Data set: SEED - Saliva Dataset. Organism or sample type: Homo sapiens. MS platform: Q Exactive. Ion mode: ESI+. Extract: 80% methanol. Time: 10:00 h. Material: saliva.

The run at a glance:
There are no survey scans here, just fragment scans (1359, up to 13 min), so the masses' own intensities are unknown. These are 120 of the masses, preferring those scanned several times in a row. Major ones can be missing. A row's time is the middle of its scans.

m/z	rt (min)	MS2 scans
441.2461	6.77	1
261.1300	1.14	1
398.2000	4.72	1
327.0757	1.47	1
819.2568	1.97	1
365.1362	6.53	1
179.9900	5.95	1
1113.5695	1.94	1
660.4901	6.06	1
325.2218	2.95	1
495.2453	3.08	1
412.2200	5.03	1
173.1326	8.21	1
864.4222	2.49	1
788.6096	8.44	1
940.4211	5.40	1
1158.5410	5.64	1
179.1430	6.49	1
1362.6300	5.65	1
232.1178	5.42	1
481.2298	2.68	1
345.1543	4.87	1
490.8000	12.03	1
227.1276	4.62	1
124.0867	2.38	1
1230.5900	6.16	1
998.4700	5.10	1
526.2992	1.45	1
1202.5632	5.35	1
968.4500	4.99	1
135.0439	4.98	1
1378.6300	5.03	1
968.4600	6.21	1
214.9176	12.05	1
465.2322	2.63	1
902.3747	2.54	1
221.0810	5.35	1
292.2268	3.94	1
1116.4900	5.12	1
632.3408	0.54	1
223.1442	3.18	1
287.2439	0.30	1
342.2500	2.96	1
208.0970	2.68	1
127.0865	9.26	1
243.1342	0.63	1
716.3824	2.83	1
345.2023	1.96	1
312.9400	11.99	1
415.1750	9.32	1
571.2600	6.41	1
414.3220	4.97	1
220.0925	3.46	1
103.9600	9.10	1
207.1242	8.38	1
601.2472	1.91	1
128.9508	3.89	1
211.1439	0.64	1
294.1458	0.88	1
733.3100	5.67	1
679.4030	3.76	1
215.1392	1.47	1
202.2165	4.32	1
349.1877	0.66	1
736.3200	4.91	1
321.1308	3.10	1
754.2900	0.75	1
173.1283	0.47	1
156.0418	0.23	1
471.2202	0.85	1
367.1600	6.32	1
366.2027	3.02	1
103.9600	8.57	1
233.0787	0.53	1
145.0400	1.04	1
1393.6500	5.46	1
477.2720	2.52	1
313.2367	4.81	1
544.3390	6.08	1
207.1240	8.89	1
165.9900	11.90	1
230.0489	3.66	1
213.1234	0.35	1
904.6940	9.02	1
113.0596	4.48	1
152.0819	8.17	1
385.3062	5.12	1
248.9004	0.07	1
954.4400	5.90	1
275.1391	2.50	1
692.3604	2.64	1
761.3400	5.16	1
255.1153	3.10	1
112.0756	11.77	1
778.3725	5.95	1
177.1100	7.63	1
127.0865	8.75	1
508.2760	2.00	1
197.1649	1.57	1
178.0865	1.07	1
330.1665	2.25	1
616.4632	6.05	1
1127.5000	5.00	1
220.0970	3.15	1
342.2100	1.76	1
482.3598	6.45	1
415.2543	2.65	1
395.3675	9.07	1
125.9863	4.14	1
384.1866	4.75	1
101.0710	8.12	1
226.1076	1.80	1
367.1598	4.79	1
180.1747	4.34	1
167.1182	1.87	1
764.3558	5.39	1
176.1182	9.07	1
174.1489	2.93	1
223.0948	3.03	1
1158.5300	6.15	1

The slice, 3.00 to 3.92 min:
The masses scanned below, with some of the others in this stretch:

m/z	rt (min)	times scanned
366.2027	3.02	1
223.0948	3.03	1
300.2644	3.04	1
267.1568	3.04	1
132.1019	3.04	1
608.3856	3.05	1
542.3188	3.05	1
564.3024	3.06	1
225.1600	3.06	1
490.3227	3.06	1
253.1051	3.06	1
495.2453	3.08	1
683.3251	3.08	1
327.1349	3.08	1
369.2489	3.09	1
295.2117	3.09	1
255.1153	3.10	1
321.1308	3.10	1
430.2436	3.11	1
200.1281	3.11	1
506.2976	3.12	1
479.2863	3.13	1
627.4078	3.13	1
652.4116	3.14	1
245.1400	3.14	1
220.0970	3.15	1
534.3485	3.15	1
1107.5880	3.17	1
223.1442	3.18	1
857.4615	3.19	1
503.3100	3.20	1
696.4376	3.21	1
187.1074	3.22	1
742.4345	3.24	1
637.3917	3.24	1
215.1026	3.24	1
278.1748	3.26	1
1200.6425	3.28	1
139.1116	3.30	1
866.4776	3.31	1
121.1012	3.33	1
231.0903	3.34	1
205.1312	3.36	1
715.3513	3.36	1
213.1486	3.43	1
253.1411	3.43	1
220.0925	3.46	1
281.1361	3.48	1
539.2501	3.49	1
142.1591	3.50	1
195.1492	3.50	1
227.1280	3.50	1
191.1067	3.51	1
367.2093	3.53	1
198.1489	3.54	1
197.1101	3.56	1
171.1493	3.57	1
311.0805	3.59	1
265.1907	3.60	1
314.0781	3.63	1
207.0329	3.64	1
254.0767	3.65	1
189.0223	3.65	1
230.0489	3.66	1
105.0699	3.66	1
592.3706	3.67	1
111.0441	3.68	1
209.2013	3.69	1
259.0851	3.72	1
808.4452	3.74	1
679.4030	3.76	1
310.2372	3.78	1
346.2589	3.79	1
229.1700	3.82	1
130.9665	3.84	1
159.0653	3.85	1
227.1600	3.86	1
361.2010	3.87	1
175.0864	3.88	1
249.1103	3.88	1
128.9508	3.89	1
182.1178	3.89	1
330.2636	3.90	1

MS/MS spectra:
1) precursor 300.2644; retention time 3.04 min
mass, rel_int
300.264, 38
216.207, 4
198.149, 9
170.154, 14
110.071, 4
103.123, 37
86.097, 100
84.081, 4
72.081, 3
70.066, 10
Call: Ion C16H34N3O2+, likely [M+H]+ of C16H33N3O2; structure open. Confidence 0.91. Class: Carboxylic acids and derivatives.
Assigned peaks: 300.264 C16H34N3O2+ (precursor) | 198.149 C11H20NO2+ | 170.154 C10H20NO+ | 103.123 C5H15N2+ | 86.097 C5H12N+ | 84.081 C5H10N+ | 70.066 C4H8N+

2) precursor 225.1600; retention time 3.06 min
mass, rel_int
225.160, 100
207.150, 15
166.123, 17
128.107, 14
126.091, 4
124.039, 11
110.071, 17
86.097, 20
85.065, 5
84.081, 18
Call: The ion is C12H21N2O2+. Confidence 0.98.
Assigned peaks: 225.160 C12H21N2O2+ (precursor) | 207.150 C12H19N2O+ loss of H2O | 166.123 C10H16NO+ loss of C2H5NO | 128.107 C7H14NO+ loss of C5H7NO | 126.091 C7H12NO+ loss of C5H9NO | 124.039 C6H6NO2+ | 86.097 C5H12N+ | 85.065 C5H9O+ | 84.081 C5H10N+

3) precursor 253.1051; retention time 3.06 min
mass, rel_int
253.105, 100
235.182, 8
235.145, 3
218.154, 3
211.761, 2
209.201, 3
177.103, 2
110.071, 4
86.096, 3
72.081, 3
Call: Low-mass fragments fit 110.071 C5H8N3+, 86.096 C5H12N+, 72.081 C4H10N+.

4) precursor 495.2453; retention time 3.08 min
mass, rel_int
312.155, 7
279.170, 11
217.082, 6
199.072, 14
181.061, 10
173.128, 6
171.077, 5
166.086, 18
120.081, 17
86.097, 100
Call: Ion C23H35N4O8+, likely [M+H]+ of C23H34N4O8; structure open. Confidence 1.00. Class: Polypeptides.
Assigned peaks: 312.155 C14H22N3O5+ | 279.170 C15H23N2O3+ | 217.082 C8H13N2O5+ | 199.072 C8H11N2O4+ | 181.061 C8H9N2O3+ | 173.128 C8H17N2O2+ | 171.077 C7H11N2O3+ | 166.086 C9H12NO2+ | 120.081 C8H10N+ | 86.097 C5H12N+
Candidates for C23H34N4O8 [M+H]+, with the chance of each: CC(C)CC(NC(=O)C(CO)NC(=O)C(N)CCC(=O)O)C(=O)NC(Cc1ccccc1)C(=O)O (in silico) (0.20) | none of these (0.80)

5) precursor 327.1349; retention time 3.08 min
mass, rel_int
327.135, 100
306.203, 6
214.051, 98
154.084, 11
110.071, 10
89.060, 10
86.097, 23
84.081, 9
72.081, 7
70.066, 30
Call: Ion C13H24N2NaO4S+, likely [M+Na]+ of C13H24N2O4S; structure open. Confidence 0.97. Class: Carboxylic acids and derivatives.
Assigned peaks: 327.135 C13H24N2NaO4S+ (precursor) | 214.051 C7H13NNaO3S+ | 154.084 C6H13NNaO2+ | 89.060 C4H9O2+ | 86.097 C5H12N+ | 84.081 C5H10N+ | 72.081 C4H10N+ | 70.066 C4H8N+
Candidates for C13H24N2O4S [M+Na]+, with the chance of each: N-acetyl-methionyl-isoleucine, CCC(C)C(NC(=O)C(CCSC)NC(C)=O)C(=O)O (0.17) | none of these (0.83)

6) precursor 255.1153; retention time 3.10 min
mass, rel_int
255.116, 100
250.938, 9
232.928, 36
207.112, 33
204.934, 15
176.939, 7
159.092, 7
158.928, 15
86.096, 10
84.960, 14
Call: Losses from the precursor: CH4S to 207.112. Low-mass fragments fit 86.096 C5H12N+.

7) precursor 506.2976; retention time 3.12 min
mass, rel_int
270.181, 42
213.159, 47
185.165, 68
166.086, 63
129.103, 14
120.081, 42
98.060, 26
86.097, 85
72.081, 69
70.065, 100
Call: Ion C25H40N5O6+, likely [M+H]+ of C25H39N5O6; structure open. Confidence 0.84.
Assigned peaks: 270.181 C13H24N3O3+ | 213.159 C11H21N2O2+ | 185.165 C10H21N2O+ | 166.086 C9H12NO2+ | 129.103 C6H13N2O+ | 120.081 C8H10N+ | 98.060 C5H8NO+ | 86.097 C5H12N+ | 72.081 C4H10N+ | 70.065 C4H8N+

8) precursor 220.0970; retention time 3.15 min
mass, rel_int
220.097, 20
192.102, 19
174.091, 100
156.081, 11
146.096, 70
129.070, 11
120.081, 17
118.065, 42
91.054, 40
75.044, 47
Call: The ion is C12H14NO3+. Confidence 1.00.
Assigned peaks: 220.097 C12H14NO3+ (precursor) | 192.102 C11H14NO2+ loss of CO | 174.091 C11H12NO+ loss of CH2O2 | 156.081 C11H10N+ loss of CH2O2 + H2O | 146.096 C10H12N+ loss of C2H2O3 | 129.070 C10H9+ loss of C2H5NO3 | 120.081 C8H10N+ | 118.065 C8H8N+ | 91.054 C7H7+ | 75.044 C3H7O2+

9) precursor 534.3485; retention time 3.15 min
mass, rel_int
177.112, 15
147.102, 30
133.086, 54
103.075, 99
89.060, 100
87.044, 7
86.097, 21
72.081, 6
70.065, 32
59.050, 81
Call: The ion is C23H52NO12+. Confidence 0.99. Class: Organooxygen compounds.
Assigned peaks: 177.112 C8H17O4+ | 147.102 C7H15O3+ | 133.086 C6H13O3+ | 103.075 C5H11O2+ | 89.060 C4H9O2+ | 87.044 C4H7O2+ | 59.050 C3H7O+

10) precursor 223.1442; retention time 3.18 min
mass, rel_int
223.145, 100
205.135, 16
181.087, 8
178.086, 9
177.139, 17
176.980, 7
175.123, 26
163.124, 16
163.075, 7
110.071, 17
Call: Best ion formula, uncertain: C12H19N2O2+. Confidence 0.85.
Assigned peaks: 223.145 C12H19N2O2+ (precursor) | 178.086 C10H12NO2+ loss of C2H7N | 177.139 C11H17N2+ loss of CH2O2 | 175.123 C11H15N2+ loss of CH4O2 | 163.124 C10H15N2+ loss of C2H4O2 | 163.075 C10H11O2+ loss of C2H8N2

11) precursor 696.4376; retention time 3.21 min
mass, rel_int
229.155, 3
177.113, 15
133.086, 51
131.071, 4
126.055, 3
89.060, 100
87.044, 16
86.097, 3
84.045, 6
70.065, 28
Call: The ion is C30H66NO16+. Confidence 0.99.
Assigned peaks: 177.113 C8H17O4+ | 133.086 C6H13O3+ | 89.060 C4H9O2+ | 87.044 C4H7O2+

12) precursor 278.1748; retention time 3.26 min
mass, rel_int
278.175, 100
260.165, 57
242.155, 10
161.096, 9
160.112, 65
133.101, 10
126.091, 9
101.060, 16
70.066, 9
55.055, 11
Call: Ion C16H24NO3+, likely [M+H]+ of C16H23NO3; structure open. Confidence 0.98. Class: Organooxygen compounds.
Assigned peaks: 278.175 C16H24NO3+ (precursor) | 260.165 C16H22NO2+ loss of H2O | 242.155 C16H20NO+ loss of 2 H2O | 161.096 C11H13O+ | 160.112 C11H14N+ | 133.101 C10H13+ | 126.091 C7H12NO+ | 101.060 C5H9O2+ | 70.066 C4H8N+ | 55.055 C4H7+

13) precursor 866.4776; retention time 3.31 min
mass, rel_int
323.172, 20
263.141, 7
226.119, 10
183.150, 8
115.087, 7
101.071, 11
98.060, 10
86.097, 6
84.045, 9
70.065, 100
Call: Ion C43H64N9O10+, likely [M+H]+ of C43H63N9O10; structure open. Confidence 0.91.
Assigned peaks: 226.119 C10H16N3O3+ | 183.150 C10H19N2O+ | 115.087 C5H11N2O+ | 101.071 C4H9N2O+ | 98.060 C5H8NO+ | 86.097 C5H12N+ | 84.045 C4H6NO+ | 70.065 C4H8N+

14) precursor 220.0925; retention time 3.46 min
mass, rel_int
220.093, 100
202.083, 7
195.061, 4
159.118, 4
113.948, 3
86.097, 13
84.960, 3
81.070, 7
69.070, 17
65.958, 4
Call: Losses from the precursor: H2O to 202.083. Ranked ion formulas (unconfirmed): C7H14N3O5+ 0.89. If right, neutral C7H13N3O5, [M+H]+. Assuming C7H14N3O5+: fragments: 202.083 C7H12N3O4+, 86.097 C5H12N+, 81.070 C6H9+, 69.070 C5H9+.

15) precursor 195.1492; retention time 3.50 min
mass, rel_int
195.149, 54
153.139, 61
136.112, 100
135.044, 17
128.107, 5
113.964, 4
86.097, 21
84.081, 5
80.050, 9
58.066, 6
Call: The ion is C11H19N2O+. Confidence 0.99.
Assigned peaks: 195.149 C11H19N2O+ (precursor) | 153.139 C9H17N2+ loss of C2H2O | 136.112 C9H14N+ loss of C2H5NO | 128.107 C7H14NO+ loss of C4H5N | 86.097 C5H12N+ | 84.081 C5H10N+ | 80.050 C5H6N+ | 58.066 C3H8N+

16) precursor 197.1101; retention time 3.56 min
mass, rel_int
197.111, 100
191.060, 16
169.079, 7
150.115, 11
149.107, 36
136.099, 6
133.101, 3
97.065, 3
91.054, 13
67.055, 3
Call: Losses from the precursor: C2H4 to 169.079, CH4S to 149.107. Low-mass fragments fit 149.107 C9H13N2+, 133.101 C10H13+, 91.054 C7H7+, 67.055 C5H7+.

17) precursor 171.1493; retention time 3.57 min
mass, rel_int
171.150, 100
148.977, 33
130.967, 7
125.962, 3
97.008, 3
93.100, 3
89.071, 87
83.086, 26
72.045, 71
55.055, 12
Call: Ion C9H19N2O+, likely [M+H]+ of C9H18N2O; structure open. Confidence 0.89.
Assigned peaks: 171.150 C9H19N2O+ (precursor) | 89.071 C3H9N2O+ loss of C6H10 | 83.086 C6H11+ loss of C3H8N2O | 72.045 C3H6NO+ loss of C6H13N | 55.055 C4H7+
Candidates for C9H18N2O [M+H]+, with the chance of each: 3-Cyclohexyl-1,1-dimethylurea, CN(C)C(=O)NC1CCCCC1 (0.14) | none of these (0.86)

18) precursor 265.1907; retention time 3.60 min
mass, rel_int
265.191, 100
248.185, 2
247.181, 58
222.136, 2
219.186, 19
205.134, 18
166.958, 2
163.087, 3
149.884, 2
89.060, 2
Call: The ion is C15H25N2O2+. Confidence 1.00.
Assigned peaks: 265.191 C15H25N2O2+ (precursor) | 247.181 C15H23N2O+ loss of H2O | 219.186 C14H23N2+ loss of CH2O2 | 205.134 C12H17N2O+ loss of C3H8O | 163.087 C9H11N2O+

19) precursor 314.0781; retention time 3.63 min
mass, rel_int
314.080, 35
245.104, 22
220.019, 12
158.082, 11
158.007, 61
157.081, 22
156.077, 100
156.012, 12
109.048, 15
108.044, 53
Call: Low-mass fragments fit 156.077 C6H10N3O2+, 108.044 C6H6NO+.

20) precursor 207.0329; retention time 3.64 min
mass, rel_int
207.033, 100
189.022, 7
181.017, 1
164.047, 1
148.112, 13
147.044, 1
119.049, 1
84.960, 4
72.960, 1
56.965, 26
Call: Probably not a sample metabolite as such: calcium adduct ion, CaC9H11O3+. Confidence 0.61.

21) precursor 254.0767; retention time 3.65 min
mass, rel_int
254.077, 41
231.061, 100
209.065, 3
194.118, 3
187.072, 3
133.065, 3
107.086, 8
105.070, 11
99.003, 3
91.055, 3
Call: No confident match or formula.

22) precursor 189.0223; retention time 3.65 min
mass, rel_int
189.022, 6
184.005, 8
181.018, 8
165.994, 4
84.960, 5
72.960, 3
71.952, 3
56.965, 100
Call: Likely inorganic or metal-containing ion. This scan alone may not settle the call. Confidence 0.78.

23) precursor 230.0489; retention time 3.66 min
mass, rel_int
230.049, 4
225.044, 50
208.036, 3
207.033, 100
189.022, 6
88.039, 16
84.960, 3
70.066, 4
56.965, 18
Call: Likely siloxane background ion. Confidence 0.95.

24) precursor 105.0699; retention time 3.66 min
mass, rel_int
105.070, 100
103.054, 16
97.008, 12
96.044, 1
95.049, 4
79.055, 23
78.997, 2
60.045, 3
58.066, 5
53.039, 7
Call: The ion is C8H9+.

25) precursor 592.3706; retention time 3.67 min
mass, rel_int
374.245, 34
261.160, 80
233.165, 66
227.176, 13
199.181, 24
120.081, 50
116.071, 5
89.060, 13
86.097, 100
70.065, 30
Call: Ion C30H50N5O7+, likely [M+H]+ of C30H49N5O7; structure open. Confidence 0.98.
Assigned peaks: 374.245 C21H32N3O3+ | 261.160 C15H21N2O2+ | 233.165 C14H21N2O+ | 227.176 C12H23N2O2+ | 199.181 C11H23N2O+ | 120.081 C8H10N+ | 116.071 C5H10NO2+ | 86.097 C5H12N+ | 70.065 C4H8N+

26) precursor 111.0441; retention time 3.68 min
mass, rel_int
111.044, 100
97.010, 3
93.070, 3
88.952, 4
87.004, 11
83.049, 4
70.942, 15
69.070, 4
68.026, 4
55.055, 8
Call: Ion C6H7O2+, likely [M+H]+ of C6H6O2; structure open.

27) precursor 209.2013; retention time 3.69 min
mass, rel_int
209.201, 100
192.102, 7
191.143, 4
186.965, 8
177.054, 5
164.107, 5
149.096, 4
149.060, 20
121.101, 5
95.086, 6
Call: Low-mass fragments fit 121.101 C9H13+, 95.086 C7H11+.

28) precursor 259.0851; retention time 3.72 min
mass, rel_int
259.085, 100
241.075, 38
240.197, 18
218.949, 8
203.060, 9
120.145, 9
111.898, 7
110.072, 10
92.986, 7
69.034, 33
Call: Losses from the precursor: H2O to 241.075. Low-mass fragments fit 110.072 C5H8N3+, 69.034 C4H5O+.

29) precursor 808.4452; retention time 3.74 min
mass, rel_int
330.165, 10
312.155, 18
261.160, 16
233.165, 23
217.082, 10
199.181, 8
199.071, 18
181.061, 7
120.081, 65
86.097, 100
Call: Ion C38H62N7O12+, likely [M+H]+ of C38H61N7O12; structure open. Confidence 0.88.
Assigned peaks: 312.155 C14H22N3O5+ | 261.160 C15H21N2O2+ | 233.165 C14H21N2O+ | 217.082 C8H13N2O5+ | 199.181 C11H23N2O+ | 199.071 C8H11N2O4+ | 181.061 C8H9N2O3+ | 120.081 C8H10N+ | 86.097 C5H12N+

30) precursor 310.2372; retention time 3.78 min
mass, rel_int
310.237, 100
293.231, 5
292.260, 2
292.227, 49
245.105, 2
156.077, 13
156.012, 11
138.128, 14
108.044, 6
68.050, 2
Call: The ion is C18H32NO3+. This scan alone may not settle the call. Confidence 0.97.
Assigned peaks: 310.237 C18H32NO3+ (precursor) | 292.227 C18H30NO2+ loss of H2O | 138.128 C9H16N+ | 108.044 C6H6NO+

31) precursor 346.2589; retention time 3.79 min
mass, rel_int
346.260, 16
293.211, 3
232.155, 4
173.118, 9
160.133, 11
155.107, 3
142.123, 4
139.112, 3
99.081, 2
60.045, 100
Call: Best ion formula, uncertain: C18H36NO5+. This scan alone may not settle the call. Confidence 0.75.
Assigned peaks: 346.260 C18H36NO5+ (precursor) | 173.118 C9H17O3+ | 160.133 C8H18NO2+ | 142.123 C8H16NO+ | 60.045 C2H6NO+

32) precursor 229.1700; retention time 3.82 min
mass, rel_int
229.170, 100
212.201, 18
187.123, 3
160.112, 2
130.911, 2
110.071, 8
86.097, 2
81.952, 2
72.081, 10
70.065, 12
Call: Best ion formula, uncertain: C15H21N2+. Confidence 0.69.
Assigned peaks: 229.170 C15H21N2+ (precursor) | 187.123 C12H15N2+ loss of C3H6 | 160.112 C11H14N+ loss of C4H7N | 86.097 C5H12N+ | 72.081 C4H10N+ | 70.065 C4H8N+

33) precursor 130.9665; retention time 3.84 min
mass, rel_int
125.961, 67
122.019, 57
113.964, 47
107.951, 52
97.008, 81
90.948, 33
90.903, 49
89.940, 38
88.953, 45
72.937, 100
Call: Probably not a sample metabolite as such: iron adduct ion, FeC2H5NO2+. Confidence 0.97.

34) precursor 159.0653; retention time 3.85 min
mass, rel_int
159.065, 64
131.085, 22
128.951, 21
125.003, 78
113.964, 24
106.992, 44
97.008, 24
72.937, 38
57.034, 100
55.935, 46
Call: The ion is C7H11O4+. This scan alone may not settle the call.

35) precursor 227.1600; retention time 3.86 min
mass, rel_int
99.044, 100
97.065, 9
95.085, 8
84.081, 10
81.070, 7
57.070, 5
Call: Not annotated.

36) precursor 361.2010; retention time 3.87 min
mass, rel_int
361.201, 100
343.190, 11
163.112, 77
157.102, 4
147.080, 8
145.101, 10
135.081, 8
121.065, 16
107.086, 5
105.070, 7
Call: C21H28O5, [M+H]+: Cortisone or an isomer (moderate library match). CC12CCC(=O)C=C1CCC1C2C(=O)CC2(C)C1CCC2(O)C(=O)CO. Class: Steroids and steroid derivatives.
Assigned peaks: 361.201 C21H29O5+ (precursor) | 343.190 C21H27O4+ loss of H2O | 163.112 C11H15O+ | 157.102 C12H13+ | 147.080 C10H11O+ | 145.101 C11H13+ | 135.081 C9H11O+ | 121.065 C8H9O+ | 107.086 C8H11+ | 105.070 C8H9+

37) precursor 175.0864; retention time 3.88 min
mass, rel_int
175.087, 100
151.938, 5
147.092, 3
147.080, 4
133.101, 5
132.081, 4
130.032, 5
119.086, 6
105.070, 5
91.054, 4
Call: Ion C10H11N2O+, likely [M+H]+ of C10H10N2O; structure open.

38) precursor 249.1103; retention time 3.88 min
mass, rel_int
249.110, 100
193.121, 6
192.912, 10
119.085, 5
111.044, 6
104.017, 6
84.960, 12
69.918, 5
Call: Best ion formula, uncertain: C12H18NaO4+. This ion alone may not settle the call.

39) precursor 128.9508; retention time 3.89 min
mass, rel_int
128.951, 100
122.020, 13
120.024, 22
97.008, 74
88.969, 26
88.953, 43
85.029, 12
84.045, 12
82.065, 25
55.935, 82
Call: Likely inorganic or metal-containing ion. Confidence 0.80.

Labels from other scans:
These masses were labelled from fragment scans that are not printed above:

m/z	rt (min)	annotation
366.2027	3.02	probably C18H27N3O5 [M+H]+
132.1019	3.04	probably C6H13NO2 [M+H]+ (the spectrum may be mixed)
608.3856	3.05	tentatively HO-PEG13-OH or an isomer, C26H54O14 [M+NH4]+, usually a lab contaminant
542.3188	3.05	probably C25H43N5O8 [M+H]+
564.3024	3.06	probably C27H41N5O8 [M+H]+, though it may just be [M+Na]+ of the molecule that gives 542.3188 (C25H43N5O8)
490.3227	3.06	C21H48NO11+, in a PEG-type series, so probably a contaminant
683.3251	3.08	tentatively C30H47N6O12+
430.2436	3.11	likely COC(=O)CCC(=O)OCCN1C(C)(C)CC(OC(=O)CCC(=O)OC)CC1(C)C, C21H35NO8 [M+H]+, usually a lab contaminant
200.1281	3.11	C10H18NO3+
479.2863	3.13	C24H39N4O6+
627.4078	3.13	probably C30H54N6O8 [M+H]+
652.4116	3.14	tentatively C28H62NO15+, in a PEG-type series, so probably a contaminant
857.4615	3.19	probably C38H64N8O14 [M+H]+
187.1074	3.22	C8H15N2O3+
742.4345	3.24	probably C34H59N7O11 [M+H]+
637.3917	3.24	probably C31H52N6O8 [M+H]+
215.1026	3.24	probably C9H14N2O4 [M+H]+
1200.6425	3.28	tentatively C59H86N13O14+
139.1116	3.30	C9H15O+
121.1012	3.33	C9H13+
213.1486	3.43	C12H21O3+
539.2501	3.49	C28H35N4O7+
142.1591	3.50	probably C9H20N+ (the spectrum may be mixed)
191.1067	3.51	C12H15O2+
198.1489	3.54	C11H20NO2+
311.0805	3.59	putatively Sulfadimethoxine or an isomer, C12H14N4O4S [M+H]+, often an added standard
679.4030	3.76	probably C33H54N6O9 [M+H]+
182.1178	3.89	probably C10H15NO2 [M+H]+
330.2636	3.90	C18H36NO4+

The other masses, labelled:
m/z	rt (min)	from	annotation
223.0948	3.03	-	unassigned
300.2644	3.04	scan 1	probably C16H33N3O2 [M+H]+
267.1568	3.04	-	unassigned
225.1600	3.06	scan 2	C12H21N2O2+
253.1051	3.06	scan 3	unassigned
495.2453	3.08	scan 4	probably C23H34N4O8 [M+H]+
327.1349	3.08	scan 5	probably C13H24N2O4S [M+Na]+
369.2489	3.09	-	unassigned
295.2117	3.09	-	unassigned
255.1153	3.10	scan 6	unassigned
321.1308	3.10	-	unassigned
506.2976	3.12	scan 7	probably C25H39N5O6 [M+H]+
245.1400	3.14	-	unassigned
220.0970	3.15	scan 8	C12H14NO3+
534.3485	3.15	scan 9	C23H52NO12+, in a PEG-type series, so probably a contaminant
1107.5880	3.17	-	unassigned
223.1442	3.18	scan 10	tentatively C12H19N2O2+
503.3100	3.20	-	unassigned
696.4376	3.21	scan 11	C30H66NO16+, in a PEG-type series, so probably a contaminant
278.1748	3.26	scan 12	probably C16H23NO3 [M+H]+
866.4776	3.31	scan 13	probably C43H63N9O10 [M+H]+
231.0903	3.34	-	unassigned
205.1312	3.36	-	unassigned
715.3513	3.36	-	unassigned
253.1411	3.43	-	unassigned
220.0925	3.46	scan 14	unassigned
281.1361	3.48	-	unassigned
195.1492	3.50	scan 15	C11H19N2O+
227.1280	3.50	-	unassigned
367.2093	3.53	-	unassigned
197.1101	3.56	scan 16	unassigned
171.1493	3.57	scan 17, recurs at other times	probably C9H18N2O [M+H]+ (perhaps background, or a peak's tail)
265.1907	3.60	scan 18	C15H25N2O2+
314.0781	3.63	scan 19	unassigned
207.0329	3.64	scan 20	probably a calcium adduct ion
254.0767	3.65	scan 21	unassigned
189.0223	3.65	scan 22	probably an inorganic or metal-containing ion
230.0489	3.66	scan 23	probably a siloxane background ion
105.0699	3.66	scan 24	probably C8H9+
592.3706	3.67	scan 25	probably C30H49N5O7 [M+H]+
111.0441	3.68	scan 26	probably C6H6O2 [M+H]+
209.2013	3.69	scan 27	unassigned
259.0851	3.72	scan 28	unassigned
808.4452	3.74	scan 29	probably C38H61N7O12 [M+H]+
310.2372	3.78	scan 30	probably C18H32NO3+
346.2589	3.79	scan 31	tentatively C18H36NO5+
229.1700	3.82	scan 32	tentatively C15H21N2+
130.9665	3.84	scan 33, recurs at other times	probably an iron adduct ion (perhaps background, or a peak's tail)
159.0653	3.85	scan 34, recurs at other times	probably C7H11O4+ (perhaps background, or a peak's tail)
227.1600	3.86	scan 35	unassigned
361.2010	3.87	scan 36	tentatively Cortisone or an isomer, C21H28O5 [M+H]+
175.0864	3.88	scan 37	probably C10H10N2O [M+H]+
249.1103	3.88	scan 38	tentatively C12H18NaO4+
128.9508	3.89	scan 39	probably an inorganic or metal-containing ion